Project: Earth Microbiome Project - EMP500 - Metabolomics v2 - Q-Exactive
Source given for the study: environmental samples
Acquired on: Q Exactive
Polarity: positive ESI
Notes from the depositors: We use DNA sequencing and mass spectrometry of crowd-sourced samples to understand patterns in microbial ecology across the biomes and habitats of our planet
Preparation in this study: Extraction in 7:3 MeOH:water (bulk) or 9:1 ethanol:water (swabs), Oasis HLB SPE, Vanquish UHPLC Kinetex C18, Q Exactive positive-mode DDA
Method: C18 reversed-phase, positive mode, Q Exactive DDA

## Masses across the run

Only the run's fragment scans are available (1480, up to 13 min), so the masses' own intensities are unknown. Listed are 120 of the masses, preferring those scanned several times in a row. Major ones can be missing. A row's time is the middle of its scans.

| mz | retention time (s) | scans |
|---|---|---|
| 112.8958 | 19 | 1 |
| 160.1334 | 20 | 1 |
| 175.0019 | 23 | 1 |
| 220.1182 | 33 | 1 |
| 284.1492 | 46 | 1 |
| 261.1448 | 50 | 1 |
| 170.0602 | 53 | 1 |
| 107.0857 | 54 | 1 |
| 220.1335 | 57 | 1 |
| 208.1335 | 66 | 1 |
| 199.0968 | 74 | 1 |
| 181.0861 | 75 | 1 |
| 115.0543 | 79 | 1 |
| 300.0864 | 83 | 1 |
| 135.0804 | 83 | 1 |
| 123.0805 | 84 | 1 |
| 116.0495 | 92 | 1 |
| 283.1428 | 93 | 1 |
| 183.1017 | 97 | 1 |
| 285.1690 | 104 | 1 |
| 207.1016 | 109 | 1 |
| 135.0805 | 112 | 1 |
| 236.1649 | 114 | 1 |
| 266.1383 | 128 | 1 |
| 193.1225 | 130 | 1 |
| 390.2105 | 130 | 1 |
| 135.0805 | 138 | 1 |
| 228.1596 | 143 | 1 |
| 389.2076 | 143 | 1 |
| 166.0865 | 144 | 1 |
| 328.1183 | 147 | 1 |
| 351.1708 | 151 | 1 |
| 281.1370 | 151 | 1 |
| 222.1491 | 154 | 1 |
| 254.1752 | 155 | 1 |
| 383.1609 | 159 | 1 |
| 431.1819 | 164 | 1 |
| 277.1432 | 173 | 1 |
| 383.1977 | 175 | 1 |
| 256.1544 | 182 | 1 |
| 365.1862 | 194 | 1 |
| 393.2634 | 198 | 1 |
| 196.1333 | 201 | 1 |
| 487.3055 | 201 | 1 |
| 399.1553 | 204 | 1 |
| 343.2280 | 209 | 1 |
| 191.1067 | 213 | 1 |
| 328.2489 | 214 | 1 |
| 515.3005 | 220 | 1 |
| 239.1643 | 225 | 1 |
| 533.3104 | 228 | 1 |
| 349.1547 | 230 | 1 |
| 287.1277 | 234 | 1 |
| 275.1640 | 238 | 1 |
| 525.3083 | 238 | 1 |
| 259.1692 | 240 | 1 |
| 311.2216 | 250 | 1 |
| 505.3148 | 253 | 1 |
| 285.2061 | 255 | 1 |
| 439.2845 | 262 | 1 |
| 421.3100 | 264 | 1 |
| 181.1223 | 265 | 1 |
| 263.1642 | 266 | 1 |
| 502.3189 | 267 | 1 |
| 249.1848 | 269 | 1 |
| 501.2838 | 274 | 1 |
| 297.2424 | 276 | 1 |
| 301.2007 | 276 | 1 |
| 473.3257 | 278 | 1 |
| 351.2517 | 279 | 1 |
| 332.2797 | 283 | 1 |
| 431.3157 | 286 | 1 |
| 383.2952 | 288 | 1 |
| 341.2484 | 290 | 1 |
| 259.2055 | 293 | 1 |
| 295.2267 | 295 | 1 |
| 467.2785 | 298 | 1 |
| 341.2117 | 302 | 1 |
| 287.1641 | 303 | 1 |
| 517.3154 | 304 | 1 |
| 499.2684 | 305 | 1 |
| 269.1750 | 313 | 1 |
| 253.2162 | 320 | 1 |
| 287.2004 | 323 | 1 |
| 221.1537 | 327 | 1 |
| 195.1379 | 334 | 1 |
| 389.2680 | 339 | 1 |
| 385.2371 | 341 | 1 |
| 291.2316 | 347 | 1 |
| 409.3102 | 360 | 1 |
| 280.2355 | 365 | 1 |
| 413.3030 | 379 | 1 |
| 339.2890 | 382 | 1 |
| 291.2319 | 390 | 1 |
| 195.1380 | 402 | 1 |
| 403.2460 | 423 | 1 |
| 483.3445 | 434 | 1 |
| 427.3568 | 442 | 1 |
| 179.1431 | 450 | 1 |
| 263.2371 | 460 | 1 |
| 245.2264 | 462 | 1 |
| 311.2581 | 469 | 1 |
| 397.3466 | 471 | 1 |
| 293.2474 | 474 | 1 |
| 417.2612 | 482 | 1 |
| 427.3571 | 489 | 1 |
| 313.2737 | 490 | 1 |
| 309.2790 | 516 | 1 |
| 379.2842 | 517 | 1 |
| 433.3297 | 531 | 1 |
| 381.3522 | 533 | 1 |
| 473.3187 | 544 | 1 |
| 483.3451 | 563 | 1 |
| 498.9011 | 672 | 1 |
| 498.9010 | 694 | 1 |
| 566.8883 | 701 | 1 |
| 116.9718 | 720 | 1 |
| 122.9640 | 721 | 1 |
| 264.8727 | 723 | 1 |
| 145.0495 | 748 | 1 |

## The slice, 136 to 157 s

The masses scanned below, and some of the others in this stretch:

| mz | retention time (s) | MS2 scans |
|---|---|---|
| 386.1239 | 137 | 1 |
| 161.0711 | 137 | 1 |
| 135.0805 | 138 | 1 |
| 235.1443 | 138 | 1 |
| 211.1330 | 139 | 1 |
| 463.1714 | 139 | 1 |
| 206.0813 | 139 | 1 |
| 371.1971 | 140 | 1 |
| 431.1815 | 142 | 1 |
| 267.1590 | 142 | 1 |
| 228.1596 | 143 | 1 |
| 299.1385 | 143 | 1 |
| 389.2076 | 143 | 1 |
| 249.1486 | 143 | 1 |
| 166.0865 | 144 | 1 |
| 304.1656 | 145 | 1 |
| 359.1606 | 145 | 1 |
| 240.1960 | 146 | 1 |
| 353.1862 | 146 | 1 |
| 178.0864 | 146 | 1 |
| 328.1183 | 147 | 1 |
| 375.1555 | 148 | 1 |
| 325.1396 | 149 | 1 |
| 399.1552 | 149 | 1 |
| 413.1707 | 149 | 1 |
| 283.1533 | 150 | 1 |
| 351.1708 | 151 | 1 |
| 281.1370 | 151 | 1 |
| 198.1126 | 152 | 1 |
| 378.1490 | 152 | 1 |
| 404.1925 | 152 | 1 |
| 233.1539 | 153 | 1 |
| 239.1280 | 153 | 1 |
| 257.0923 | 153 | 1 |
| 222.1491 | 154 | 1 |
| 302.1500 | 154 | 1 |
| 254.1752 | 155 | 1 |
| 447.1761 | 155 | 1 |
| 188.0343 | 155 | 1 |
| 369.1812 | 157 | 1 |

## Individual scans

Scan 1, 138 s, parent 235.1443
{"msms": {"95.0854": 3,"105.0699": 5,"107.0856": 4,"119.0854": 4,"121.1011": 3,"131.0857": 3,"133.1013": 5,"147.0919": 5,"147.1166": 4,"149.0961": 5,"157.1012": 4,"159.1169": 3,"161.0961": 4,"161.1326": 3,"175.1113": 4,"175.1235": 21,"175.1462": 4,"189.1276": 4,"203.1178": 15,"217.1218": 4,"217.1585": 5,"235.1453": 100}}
Tentative composition C13H19N2O2+. This ion alone may not settle the call. (p = 0.62).
Assigned peaks: 235.1453 = C13H19N2O2+ (precursor) | 203.1178 = C12H15N2O+ loss of CH4O | 175.1235 = C11H15N2+ loss of C2H4O2 | 175.1113 = C12H15O+ loss of CH4N2O | 161.0961 = C11H13O+ loss of C2H6N2O | 149.0961 = C10H13O+ loss of C3H6N2O | 147.0919 = C9H11N2+ loss of C4H8O2 | 119.0854 = C9H11+ | 107.0856 = C8H11+ | 105.0699 = C8H9+ | 95.0854 = C7H11+

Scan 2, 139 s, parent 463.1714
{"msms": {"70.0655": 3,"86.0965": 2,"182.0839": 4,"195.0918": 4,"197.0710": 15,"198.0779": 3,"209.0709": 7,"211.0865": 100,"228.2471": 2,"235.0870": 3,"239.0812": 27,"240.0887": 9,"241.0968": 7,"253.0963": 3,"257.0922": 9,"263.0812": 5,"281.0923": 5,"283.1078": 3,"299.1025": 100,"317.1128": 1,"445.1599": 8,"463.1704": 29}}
Formula only (level 4): C22H26N2O9, [M+H]+.
Assigned peaks: 463.1704 = C22H27N2O9+ (precursor) | 445.1599 = C22H25N2O8+ loss of H2O | 299.1025 = C16H15N2O4+ | 281.0923 = C16H13N2O3+ | 257.0922 = C14H13N2O3+ | 241.0968 = C14H13N2O2+ | 239.0812 = C14H11N2O2+ | 211.0865 = C13H11N2O+ | 209.0709 = C13H9N2O+ | 197.0710 = C12H9N2O+ | 195.0918 = C13H11N2+

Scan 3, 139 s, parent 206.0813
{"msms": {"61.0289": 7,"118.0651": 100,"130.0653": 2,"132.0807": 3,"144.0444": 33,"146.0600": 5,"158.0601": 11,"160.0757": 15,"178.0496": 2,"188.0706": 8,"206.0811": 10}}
Tentatively 1-(3-indolyl)-2R,3-dihydroxypropan-1-one, O=C(c1c[nH]c2ccccc12)C(O)CO (C11H11NO3, [M+H]+). (p = 0.70).
Chance of each structure for C11H11NO3 [M+H]+: 1-(3-indolyl)-2R,3-dihydroxypropan-1-one, O=C(c1c[nH]c2ccccc12)C(O)CO (0.70) | other (0.30)
Assigned peaks: 206.0811 = C11H12NO3+ (precursor) | 188.0706 = C11H10NO2+ loss of H2O | 160.0757 = C10H10NO+ loss of CH2O2 | 158.0601 = C10H8NO+ loss of CH4O2 | 146.0600 = C9H8NO+ loss of C2H4O2 | 144.0444 = C9H6NO+ loss of C2H6O2 | 118.0651 = C8H8N+ loss of C3H4O3 | 61.0289 = C2H5O2+

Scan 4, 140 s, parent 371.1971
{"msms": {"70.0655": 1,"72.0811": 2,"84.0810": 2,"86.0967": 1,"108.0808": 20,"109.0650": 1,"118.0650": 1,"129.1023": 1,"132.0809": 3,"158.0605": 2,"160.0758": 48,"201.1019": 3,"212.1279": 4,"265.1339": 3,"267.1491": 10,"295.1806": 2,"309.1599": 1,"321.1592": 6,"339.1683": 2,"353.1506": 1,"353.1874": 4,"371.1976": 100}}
Ion C21H27N2O4+, likely [M+H]+ of C21H26N2O4; structure open. (p = 0.99).
Chance of each structure for C21H26N2O4 [M+H]+: CC=C1CN2CCC3(C(=O)Nc4ccccc43)C2CC1C(CO)C(=O)OC (0.46) | CCC1CN2CCC3(C(=O)Nc4ccccc43)C2CC1C(=COC)C(=O)O (0.08) | other (0.46)
Assigned peaks: 371.1976 = C21H27N2O4+ (precursor) | 353.1874 = C21H25N2O3+ loss of H2O | 321.1592 = C20H21N2O2+ | 267.1491 = C17H19N2O+ | 265.1339 = C17H17N2O+ | 212.1279 = C11H18NO3+ | 201.1019 = C12H13N2O+ | 160.0758 = C10H10NO+ | 132.0809 = C9H10N+ | 108.0808 = C7H10N+ | 72.0811 = C4H10N+

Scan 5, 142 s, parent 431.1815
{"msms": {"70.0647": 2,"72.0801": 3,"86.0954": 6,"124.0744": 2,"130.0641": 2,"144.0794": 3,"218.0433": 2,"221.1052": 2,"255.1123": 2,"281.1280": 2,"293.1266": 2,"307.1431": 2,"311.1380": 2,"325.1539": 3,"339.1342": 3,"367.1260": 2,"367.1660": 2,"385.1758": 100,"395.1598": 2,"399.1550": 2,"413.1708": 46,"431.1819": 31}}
Ion C22H27N2O7+, likely [M+H]+ of C22H26N2O7; structure open. (p = 0.98).
Assigned peaks: 431.1819 = C22H27N2O7+ (precursor) | 413.1708 = C22H25N2O6+ loss of H2O | 385.1758 = C21H25N2O5+ loss of CH2O2

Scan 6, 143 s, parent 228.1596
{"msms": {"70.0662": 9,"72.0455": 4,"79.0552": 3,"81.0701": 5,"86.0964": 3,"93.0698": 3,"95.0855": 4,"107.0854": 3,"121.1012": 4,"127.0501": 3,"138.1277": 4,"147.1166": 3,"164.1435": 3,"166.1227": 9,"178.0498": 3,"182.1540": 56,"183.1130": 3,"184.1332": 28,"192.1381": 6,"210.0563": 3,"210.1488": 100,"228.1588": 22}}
The ion is C12H22NO3+. (p = 0.98).
Assigned peaks: 228.1588 = C12H22NO3+ (precursor) | 210.1488 = C12H20NO2+ loss of H2O | 192.1381 = C12H18NO+ loss of 2 H2O | 184.1332 = C10H18NO2+ loss of C2H4O | 182.1540 = C11H20NO+ loss of CH2O2 | 166.1227 = C10H16NO+ loss of C2H6O2 | 81.0701 = C6H9+

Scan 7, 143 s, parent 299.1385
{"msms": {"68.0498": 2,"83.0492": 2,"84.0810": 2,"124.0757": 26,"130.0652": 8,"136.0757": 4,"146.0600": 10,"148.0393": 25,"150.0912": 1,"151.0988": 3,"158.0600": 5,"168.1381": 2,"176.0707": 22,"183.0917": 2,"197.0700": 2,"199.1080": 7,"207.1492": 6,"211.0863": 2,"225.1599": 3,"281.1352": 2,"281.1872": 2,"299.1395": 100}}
Ranked ion formulas (unconfirmed): C17H19N2O3+ 0.34. Fragments with one fitting formula: 168.1381 C10H18NO+, 150.0912 C9H12NO+, 136.0757 C8H10NO+, 130.0652 C9H8N+, 124.0757 C7H10NO+, 84.0810 C5H10N+, 83.0492 C5H7O+, 68.0498 C4H6N+. Often a marker: 136.0757 (tyrosine immonium), 130.0652 (indole methylene); isomers are possible.

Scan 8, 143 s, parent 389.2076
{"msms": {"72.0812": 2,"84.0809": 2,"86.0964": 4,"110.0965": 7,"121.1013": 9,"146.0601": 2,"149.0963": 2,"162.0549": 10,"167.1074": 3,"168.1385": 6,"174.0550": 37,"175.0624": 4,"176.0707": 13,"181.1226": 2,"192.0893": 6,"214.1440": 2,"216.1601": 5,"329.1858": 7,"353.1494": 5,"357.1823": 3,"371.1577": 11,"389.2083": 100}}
Tentative composition C21H29N2O5+. (p = 0.61).
Assigned peaks: 389.2083 = C21H29N2O5+ (precursor) | 357.1823 = C20H25N2O4+ loss of CH4O | 329.1858 = C19H25N2O3+ loss of C2H4O2 | 216.1601 = C11H22NO3+ | 214.1440 = C11H20NO3+ | 192.0893 = C10H12N2O2+• | 181.1226 = C11H17O2+ | 176.0707 = C10H10NO2+ | 174.0550 = C10H8NO2+ | 168.1385 = C10H18NO+ | 167.1074 = C10H15O2+ | 162.0549 = C9H8NO2+ | 149.0963 = C10H13O+ | 146.0601 = C9H8NO+ | 110.0965 = C7H12N+ | 86.0964 = C5H12N+ | 84.0809 = C5H10N+ | 72.0812 = C4H10N+

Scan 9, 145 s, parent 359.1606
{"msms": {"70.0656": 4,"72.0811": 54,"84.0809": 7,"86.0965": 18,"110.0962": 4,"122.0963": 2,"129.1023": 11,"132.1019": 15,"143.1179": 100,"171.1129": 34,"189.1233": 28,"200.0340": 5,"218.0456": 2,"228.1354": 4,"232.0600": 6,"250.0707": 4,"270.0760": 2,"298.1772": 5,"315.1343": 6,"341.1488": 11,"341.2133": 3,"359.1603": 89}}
Tentative composition C19H23N2O5+. (p = 0.53).
Assigned peaks: 359.1603 = C19H23N2O5+ (precursor) | 341.1488 = C19H21N2O4+ loss of H2O | 315.1343 = C17H19N2O4+ loss of C2H4O | 232.0600 = C12H10NO4+ | 200.0340 = C11H6NO3+ | 189.1233 = C8H17N2O3+ | 171.1129 = C8H15N2O2+ | 143.1179 = C7H15N2O+ | 132.1019 = C6H14NO2+ | 129.1023 = C6H13N2O+ | 110.0962 = C7H12N+ | 86.0965 = C5H12N+ | 84.0809 = C5H10N+ | 72.0811 = C4H10N+ | 70.0656 = C4H8N+

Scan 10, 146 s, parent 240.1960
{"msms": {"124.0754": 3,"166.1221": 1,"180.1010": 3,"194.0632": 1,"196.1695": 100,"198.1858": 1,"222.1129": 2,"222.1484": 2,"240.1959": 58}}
The ion is C14H26NO2+. (p = 0.98).
Assigned peaks: 240.1959 = C14H26NO2+ (precursor) | 196.1695 = C12H22NO+ loss of C2H4O

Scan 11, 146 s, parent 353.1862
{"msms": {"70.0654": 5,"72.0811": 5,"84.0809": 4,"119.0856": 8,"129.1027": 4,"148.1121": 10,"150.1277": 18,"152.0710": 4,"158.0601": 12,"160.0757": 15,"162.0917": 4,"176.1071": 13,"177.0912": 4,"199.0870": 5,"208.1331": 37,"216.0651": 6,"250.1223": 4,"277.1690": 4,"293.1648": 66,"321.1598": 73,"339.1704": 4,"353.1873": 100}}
Ion C21H25N2O3+, likely [M+H]+ of C21H24N2O3; structure open. (p = 0.89).
Chance of each structure for C21H24N2O3 [M+H]+: CCC1=CC2CN3CCC4(O)C(=Nc5ccccc54)C(C(=O)OC)(C2)C13 (0.07) | CC=C1CC2CN3CCC4(Nc5ccccc5C4=O)C(C(=O)OC)(C2)C13 (in silico) (0.03) | CCC1=CC2CN3CCC4(C(=O)Nc5ccccc54)C(C(=O)OC)(C2)C13 (in silico) (0.03) | other (0.87)
Assigned peaks: 353.1873 = C21H25N2O3+ (precursor) | 339.1704 = C20H23N2O3+ loss of CH2 | 321.1598 = C20H21N2O2+ loss of CH4O | 293.1648 = C19H21N2O+ loss of C2H4O2 | 277.1690 = C19H21N2+ loss of C2H4O3 | 250.1223 = C17H16NO+ | 216.0651 = C12H10NO3+ | 208.1331 = C12H18NO2+ | 199.0870 = C12H11N2O+ | 177.0912 = C11H13O2+ | 176.1071 = C11H14NO+ | 162.0917 = C10H12NO+ | 160.0757 = C10H10NO+ | 158.0601 = C10H8NO+ | 152.0710 = C8H10NO2+ | 150.1277 = C10H16N+ | 148.1121 = C10H14N+ | 129.1027 = C6H13N2O+ | 119.0856 = C9H11+ | 84.0809 = C5H10N+ | 72.0811 = C4H10N+ | 70.0654 = C4H8N+

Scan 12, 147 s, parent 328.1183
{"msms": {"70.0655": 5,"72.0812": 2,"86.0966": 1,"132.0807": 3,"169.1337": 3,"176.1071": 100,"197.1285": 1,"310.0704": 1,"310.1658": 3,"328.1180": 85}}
Tentative composition C18H18NO5+. This ion alone may not settle the call. (p = 0.67).
Assigned peaks: 328.1180 = C18H18NO5+ (precursor) | 176.1071 = C11H14NO+ | 70.0655 = C4H8N+

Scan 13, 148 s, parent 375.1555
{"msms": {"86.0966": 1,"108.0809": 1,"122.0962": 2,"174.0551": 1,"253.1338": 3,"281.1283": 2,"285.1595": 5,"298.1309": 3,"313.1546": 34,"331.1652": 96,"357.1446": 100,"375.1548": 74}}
Ion C19H23N2O6+, likely [M+H]+ of C19H22N2O6; structure open. (p = 0.82).
Assigned peaks: 375.1548 = C19H23N2O6+ (precursor) | 357.1446 = C19H21N2O5+ loss of H2O | 331.1652 = C18H23N2O4+ loss of CO2 | 313.1546 = C18H21N2O3+ loss of CH2O3 | 285.1595 = C17H21N2O2+ loss of C2H2O4

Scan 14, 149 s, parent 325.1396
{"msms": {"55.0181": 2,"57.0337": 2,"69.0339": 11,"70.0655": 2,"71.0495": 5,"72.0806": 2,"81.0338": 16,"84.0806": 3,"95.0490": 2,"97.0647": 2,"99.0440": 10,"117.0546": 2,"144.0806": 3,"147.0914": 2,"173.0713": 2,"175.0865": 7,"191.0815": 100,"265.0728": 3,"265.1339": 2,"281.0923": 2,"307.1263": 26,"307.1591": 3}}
Likely Quinoxalinedione + 2Methyl +, Cc1cc2[nH]c(=O)c(=O)n(CC(O)C(O)C(O)CO)c2cc1C (C15H20N2O6, [M+H]+). (p = 0.83).
Chance of each structure for C15H20N2O6 [M+H]+: Quinoxalinedione + 2Methyl +, Cc1cc2[nH]c(=O)c(=O)n(CC(O)C(O)C(O)CO)c2cc1C (0.83) | other (0.17)
Assigned peaks: 191.0815 = C10H11N2O2+ from *n1c(=O)c(=O)[nH]c2cc(C)c(C)cc21 | 175.0865 = C10H11N2O+ | 99.0440 = C5H7O2+ | 81.0338 = C5H5O+ | 71.0495 = C4H7O+ | 69.0339 = C4H5O+

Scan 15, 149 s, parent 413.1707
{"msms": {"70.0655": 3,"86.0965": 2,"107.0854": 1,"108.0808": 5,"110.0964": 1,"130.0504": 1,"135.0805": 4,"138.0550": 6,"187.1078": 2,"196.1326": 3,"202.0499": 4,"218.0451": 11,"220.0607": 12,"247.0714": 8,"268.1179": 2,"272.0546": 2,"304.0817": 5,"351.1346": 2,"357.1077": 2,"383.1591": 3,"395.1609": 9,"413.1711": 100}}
The ion is C22H25N2O6+. (p = 0.99).
Assigned peaks: 413.1711 = C22H25N2O6+ (precursor) | 395.1609 = C22H23N2O5+ loss of H2O | 383.1591 = C21H23N2O5+ loss of CH2O | 357.1077 = C18H17N2O6+ loss of C4H8 | 351.1346 = C20H19N2O4+ loss of C2H6O2 | 304.0817 = C15H14NO6+ | 272.0546 = C14H10NO5+ | 268.1179 = C13H18NO5+ | 247.0714 = C12H11N2O4+ | 220.0607 = C11H10NO4+ | 218.0451 = C11H8NO4+ | 202.0499 = C11H8NO3+ | 196.1326 = C11H18NO2+ | 187.1078 = C8H15N2O3+ | 138.0550 = C7H8NO2+ | 130.0504 = C5H8NO3+ | 110.0964 = C7H12N+ | 108.0808 = C7H10N+ | 107.0854 = C8H11+ | 86.0965 = C5H12N+ | 70.0655 = C4H8N+

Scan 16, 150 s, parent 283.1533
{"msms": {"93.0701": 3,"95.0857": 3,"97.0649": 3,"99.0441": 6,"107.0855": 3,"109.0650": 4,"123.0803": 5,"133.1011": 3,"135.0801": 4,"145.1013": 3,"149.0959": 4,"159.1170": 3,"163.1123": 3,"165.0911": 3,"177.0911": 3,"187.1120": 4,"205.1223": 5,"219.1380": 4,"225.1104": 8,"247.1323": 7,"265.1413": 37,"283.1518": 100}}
Precursor loses 2 H2O to 247.1323, CH2O2 + H2O to 219.1380. Fragments with one fitting formula: 163.1123 C11H15O+, 149.0959 C10H13O+, 109.0650 C7H9O+, 107.0855 C8H11+, 99.0441 C5H7O2+, 97.0649 C6H9O+, 95.0857 C7H11+, 93.0701 C7H9+.

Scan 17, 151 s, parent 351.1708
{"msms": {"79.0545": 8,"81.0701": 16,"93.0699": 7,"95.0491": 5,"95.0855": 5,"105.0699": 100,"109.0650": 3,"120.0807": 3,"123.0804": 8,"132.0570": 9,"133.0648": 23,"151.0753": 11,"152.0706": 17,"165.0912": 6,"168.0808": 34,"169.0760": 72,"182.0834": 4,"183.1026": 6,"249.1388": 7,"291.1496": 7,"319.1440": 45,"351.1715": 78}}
Tentative composition C21H23N2O3+. (p = 0.82).
Chance of each structure for C21H24N2O4 [M+H-H2O]+: Mitraphylline, COC(=O)C1=COC(C)C2CN3CCC4(C(=O)Nc5ccccc54)C3CC12 (0.28) | other (0.72)
Assigned peaks: 351.1715 = C21H23N2O3+ (precursor) | 319.1440 = C20H19N2O2+ loss of CH4O | 291.1496 = C19H19N2O+ loss of C2H4O2 | 249.1388 = C17H17N2+ | 183.1026 = C10H15O3+ | 169.0760 = C11H9N2+ | 168.0808 = C12H10N+ | 165.0912 = C10H13O2+ | 152.0706 = C8H10NO2+ | 151.0753 = C9H11O2+ | 133.0648 = C9H9O+ | 105.0699 = C8H9+ | 95.0855 = C7H11+ | 95.0491 = C6H7O+ | 93.0699 = C7H9+ | 81.0701 = C6H9+ | 79.0545 = C6H7+

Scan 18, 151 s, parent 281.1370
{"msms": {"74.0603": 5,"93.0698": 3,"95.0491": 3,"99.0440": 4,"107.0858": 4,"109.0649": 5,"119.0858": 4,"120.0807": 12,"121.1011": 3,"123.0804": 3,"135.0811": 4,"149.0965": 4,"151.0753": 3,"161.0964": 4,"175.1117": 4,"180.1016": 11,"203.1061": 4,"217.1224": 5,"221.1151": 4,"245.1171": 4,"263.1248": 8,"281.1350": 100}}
Precursor loses C2H4O2 to 221.1151. Fragments with one fitting formula: 149.0965 C10H13O+, 120.0807 C8H10N+, 119.0858 C9H11+, 109.0649 C7H9O+, 107.0858 C8H11+, 99.0440 C5H7O2+, 95.0491 C6H7O+, 93.0698 C7H9+, 74.0603 C3H8NO+. Often a marker: 120.0807 (phenylalanine immonium); isomers are possible.

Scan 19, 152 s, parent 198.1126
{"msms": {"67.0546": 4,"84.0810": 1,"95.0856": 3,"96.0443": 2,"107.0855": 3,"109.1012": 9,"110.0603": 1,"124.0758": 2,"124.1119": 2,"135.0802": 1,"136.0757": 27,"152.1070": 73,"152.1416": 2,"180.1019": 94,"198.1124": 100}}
Ion C10H16NO3+, likely [M+H]+ of C10H15NO3; structure open. (p = 0.84).
Assigned peaks: 198.1124 = C10H16NO3+ (precursor) | 180.1019 = C10H14NO2+ loss of H2O | 152.1070 = C9H14NO+ loss of CH2O2 | 136.0757 = C8H10NO+ loss of C2H6O2 | 109.1012 = C8H13+ loss of C2H3NO3 | 67.0546 = C5H7+

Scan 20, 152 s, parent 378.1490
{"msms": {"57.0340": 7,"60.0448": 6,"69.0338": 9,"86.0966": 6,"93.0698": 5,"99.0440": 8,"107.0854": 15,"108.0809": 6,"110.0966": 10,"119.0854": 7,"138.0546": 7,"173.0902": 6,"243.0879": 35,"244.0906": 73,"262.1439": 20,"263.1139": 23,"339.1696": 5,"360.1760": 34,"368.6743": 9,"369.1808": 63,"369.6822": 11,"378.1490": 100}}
Tentative composition C17H21N4O6+. The selected precursor is its M+1 isotope peak.

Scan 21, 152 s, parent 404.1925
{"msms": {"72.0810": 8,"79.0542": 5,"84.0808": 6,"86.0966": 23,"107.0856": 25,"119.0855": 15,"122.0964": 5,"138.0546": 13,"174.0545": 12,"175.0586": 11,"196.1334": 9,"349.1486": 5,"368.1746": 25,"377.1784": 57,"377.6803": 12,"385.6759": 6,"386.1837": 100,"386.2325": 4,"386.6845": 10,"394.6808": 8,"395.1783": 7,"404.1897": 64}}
Fragments with one fitting formula: 138.0546 C7H8NO2+, 119.0855 C9H11+, 107.0856 C8H11+, 86.0966 C5H12N+, 84.0808 C5H10N+, 72.0810 C4H10N+. Often a marker: 86.0966 (leucine or isoleucine immonium); isomers are possible.

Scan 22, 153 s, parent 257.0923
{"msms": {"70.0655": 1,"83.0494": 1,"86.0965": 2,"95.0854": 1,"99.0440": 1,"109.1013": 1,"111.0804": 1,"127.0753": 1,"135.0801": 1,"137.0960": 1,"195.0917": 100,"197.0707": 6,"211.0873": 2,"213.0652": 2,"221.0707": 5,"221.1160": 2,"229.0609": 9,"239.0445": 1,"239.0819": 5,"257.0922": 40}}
Ion C14H13N2O3+, likely [M+H]+ of C14H12N2O3; structure open. (p = 0.96). Class: Harmala alkaloids.
Chance of each structure for C14H12N2O3 [M+H]+: O=C(O)CC(O)c1nccc2c1[nH]c1ccccc12 (in silico) (0.19) | CC(O)c1nc(C(=O)O)cc2c1=NC1=CCC=CC=21 (0.04) | other (0.77)
Assigned peaks: 257.0922 = C14H13N2O3+ (precursor) | 239.0819 = C14H11N2O2+ loss of H2O | 229.0609 = C12H9N2O3+ loss of C2H4 | 221.0707 = C14H9N2O+ loss of 2 H2O | 197.0707 = C12H9N2O+ loss of C2H4O2 | 195.0917 = C13H11N2+ loss of CH2O3

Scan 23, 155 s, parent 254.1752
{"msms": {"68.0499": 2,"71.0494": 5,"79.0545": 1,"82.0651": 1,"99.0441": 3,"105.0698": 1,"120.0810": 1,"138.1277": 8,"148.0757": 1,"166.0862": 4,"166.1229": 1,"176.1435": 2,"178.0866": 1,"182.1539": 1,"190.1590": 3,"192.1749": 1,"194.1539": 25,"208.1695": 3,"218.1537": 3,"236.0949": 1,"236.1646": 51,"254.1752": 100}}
Ion C14H24NO3+, likely [M+H]+ of C14H23NO3; structure open. (p = 0.77).
Assigned peaks: 254.1752 = C14H24NO3+ (precursor) | 236.1646 = C14H22NO2+ loss of H2O | 218.1537 = C14H20NO+ loss of 2 H2O | 208.1695 = C13H22NO+ loss of CH2O2 | 194.1539 = C12H20NO+ loss of C2H4O2 | 190.1590 = C13H20N+ loss of CH2O2 + H2O | 176.1435 = C12H18N+ loss of C2H6O3 | 166.0862 = C9H12NO2+ loss of C5H12O | 138.1277 = C9H16N+ | 99.0441 = C5H7O2+ | 71.0494 = C4H7O+

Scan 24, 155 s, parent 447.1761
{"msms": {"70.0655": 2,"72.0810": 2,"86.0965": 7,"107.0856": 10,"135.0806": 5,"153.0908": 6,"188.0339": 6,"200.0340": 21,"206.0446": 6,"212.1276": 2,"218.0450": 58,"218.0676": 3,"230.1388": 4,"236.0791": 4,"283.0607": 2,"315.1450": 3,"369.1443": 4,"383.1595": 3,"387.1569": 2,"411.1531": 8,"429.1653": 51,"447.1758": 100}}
Ion C22H27N2O8+, likely [M+H]+ of C22H26N2O8; structure open. (p = 0.82).
Assigned peaks: 447.1758 = C22H27N2O8+ (precursor) | 429.1653 = C22H25N2O7+ loss of H2O | 383.1595 = C21H23N2O5+ loss of CH2O2 + H2O | 369.1443 = C20H21N2O5+ loss of C2H6O3 | 315.1450 = C15H23O7+ | 230.1388 = C11H20NO4+ | 218.0450 = C11H8NO4+ | 212.1276 = C11H18NO3+ | 206.0446 = C10H8NO4+ | 200.0340 = C11H6NO3+ | 188.0339 = C10H6NO3+ | 153.0908 = C9H13O2+ | 107.0856 = C8H11+ | 86.0965 = C5H12N+

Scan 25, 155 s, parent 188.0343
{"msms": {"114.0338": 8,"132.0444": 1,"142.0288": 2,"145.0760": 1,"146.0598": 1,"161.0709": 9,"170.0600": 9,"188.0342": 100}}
Precursor loses CH2O2 to 142.0288, C2H2O3 to 114.0338.

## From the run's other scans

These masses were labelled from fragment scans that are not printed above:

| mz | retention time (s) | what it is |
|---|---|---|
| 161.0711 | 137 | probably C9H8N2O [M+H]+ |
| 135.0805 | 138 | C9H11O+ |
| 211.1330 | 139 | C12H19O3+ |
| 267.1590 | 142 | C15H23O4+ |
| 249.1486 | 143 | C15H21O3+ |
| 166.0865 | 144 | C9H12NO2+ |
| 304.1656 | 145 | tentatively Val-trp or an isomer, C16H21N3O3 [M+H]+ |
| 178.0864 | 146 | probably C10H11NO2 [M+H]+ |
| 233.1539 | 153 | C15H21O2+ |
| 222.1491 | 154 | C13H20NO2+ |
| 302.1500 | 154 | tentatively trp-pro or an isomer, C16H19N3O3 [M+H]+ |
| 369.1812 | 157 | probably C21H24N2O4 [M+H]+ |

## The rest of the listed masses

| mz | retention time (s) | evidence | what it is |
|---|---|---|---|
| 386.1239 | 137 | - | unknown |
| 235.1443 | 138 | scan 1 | tentatively C13H19N2O2+ |
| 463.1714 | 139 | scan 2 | probably C22H26N2O9 [M+H]+ |
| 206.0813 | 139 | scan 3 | tentatively 1-(3-indolyl)-2R,3-dihydroxypropan-1-one, C11H11NO3 [M+H]+ |
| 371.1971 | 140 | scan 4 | probably C21H26N2O4 [M+H]+ |
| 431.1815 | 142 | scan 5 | probably C22H26N2O7 [M+H]+ |
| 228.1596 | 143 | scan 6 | C12H22NO3+ |
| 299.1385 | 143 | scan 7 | unknown |
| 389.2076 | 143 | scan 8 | tentatively C21H29N2O5+ |
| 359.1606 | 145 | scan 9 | tentatively C19H23N2O5+ |
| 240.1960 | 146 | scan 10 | C14H26NO2+ |
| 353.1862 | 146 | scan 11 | probably C21H24N2O3 [M+H]+ |
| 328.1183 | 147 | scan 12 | tentatively C18H18NO5+ |
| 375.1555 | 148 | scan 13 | probably C19H22N2O6 [M+H]+ |
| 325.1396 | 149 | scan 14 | likely Quinoxalinedione + 2Methyl +, C15H20N2O6 [M+H]+ |
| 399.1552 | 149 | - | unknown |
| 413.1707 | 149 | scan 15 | C22H25N2O6+ |
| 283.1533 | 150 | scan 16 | unknown |
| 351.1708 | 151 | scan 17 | tentatively C21H23N2O3+ |
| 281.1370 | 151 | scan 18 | unknown |
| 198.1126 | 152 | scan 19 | probably C10H15NO3 [M+H]+ |
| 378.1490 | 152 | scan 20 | perhaps an isotope peak of C17H21N4O6+ |
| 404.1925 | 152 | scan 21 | unknown |
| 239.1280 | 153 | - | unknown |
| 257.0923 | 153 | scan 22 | probably C14H12N2O3 [M+H]+ |
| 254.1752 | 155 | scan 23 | probably C14H23NO3 [M+H]+ |
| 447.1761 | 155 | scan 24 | probably C22H26N2O8 [M+H]+ |
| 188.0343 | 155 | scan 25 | unknown |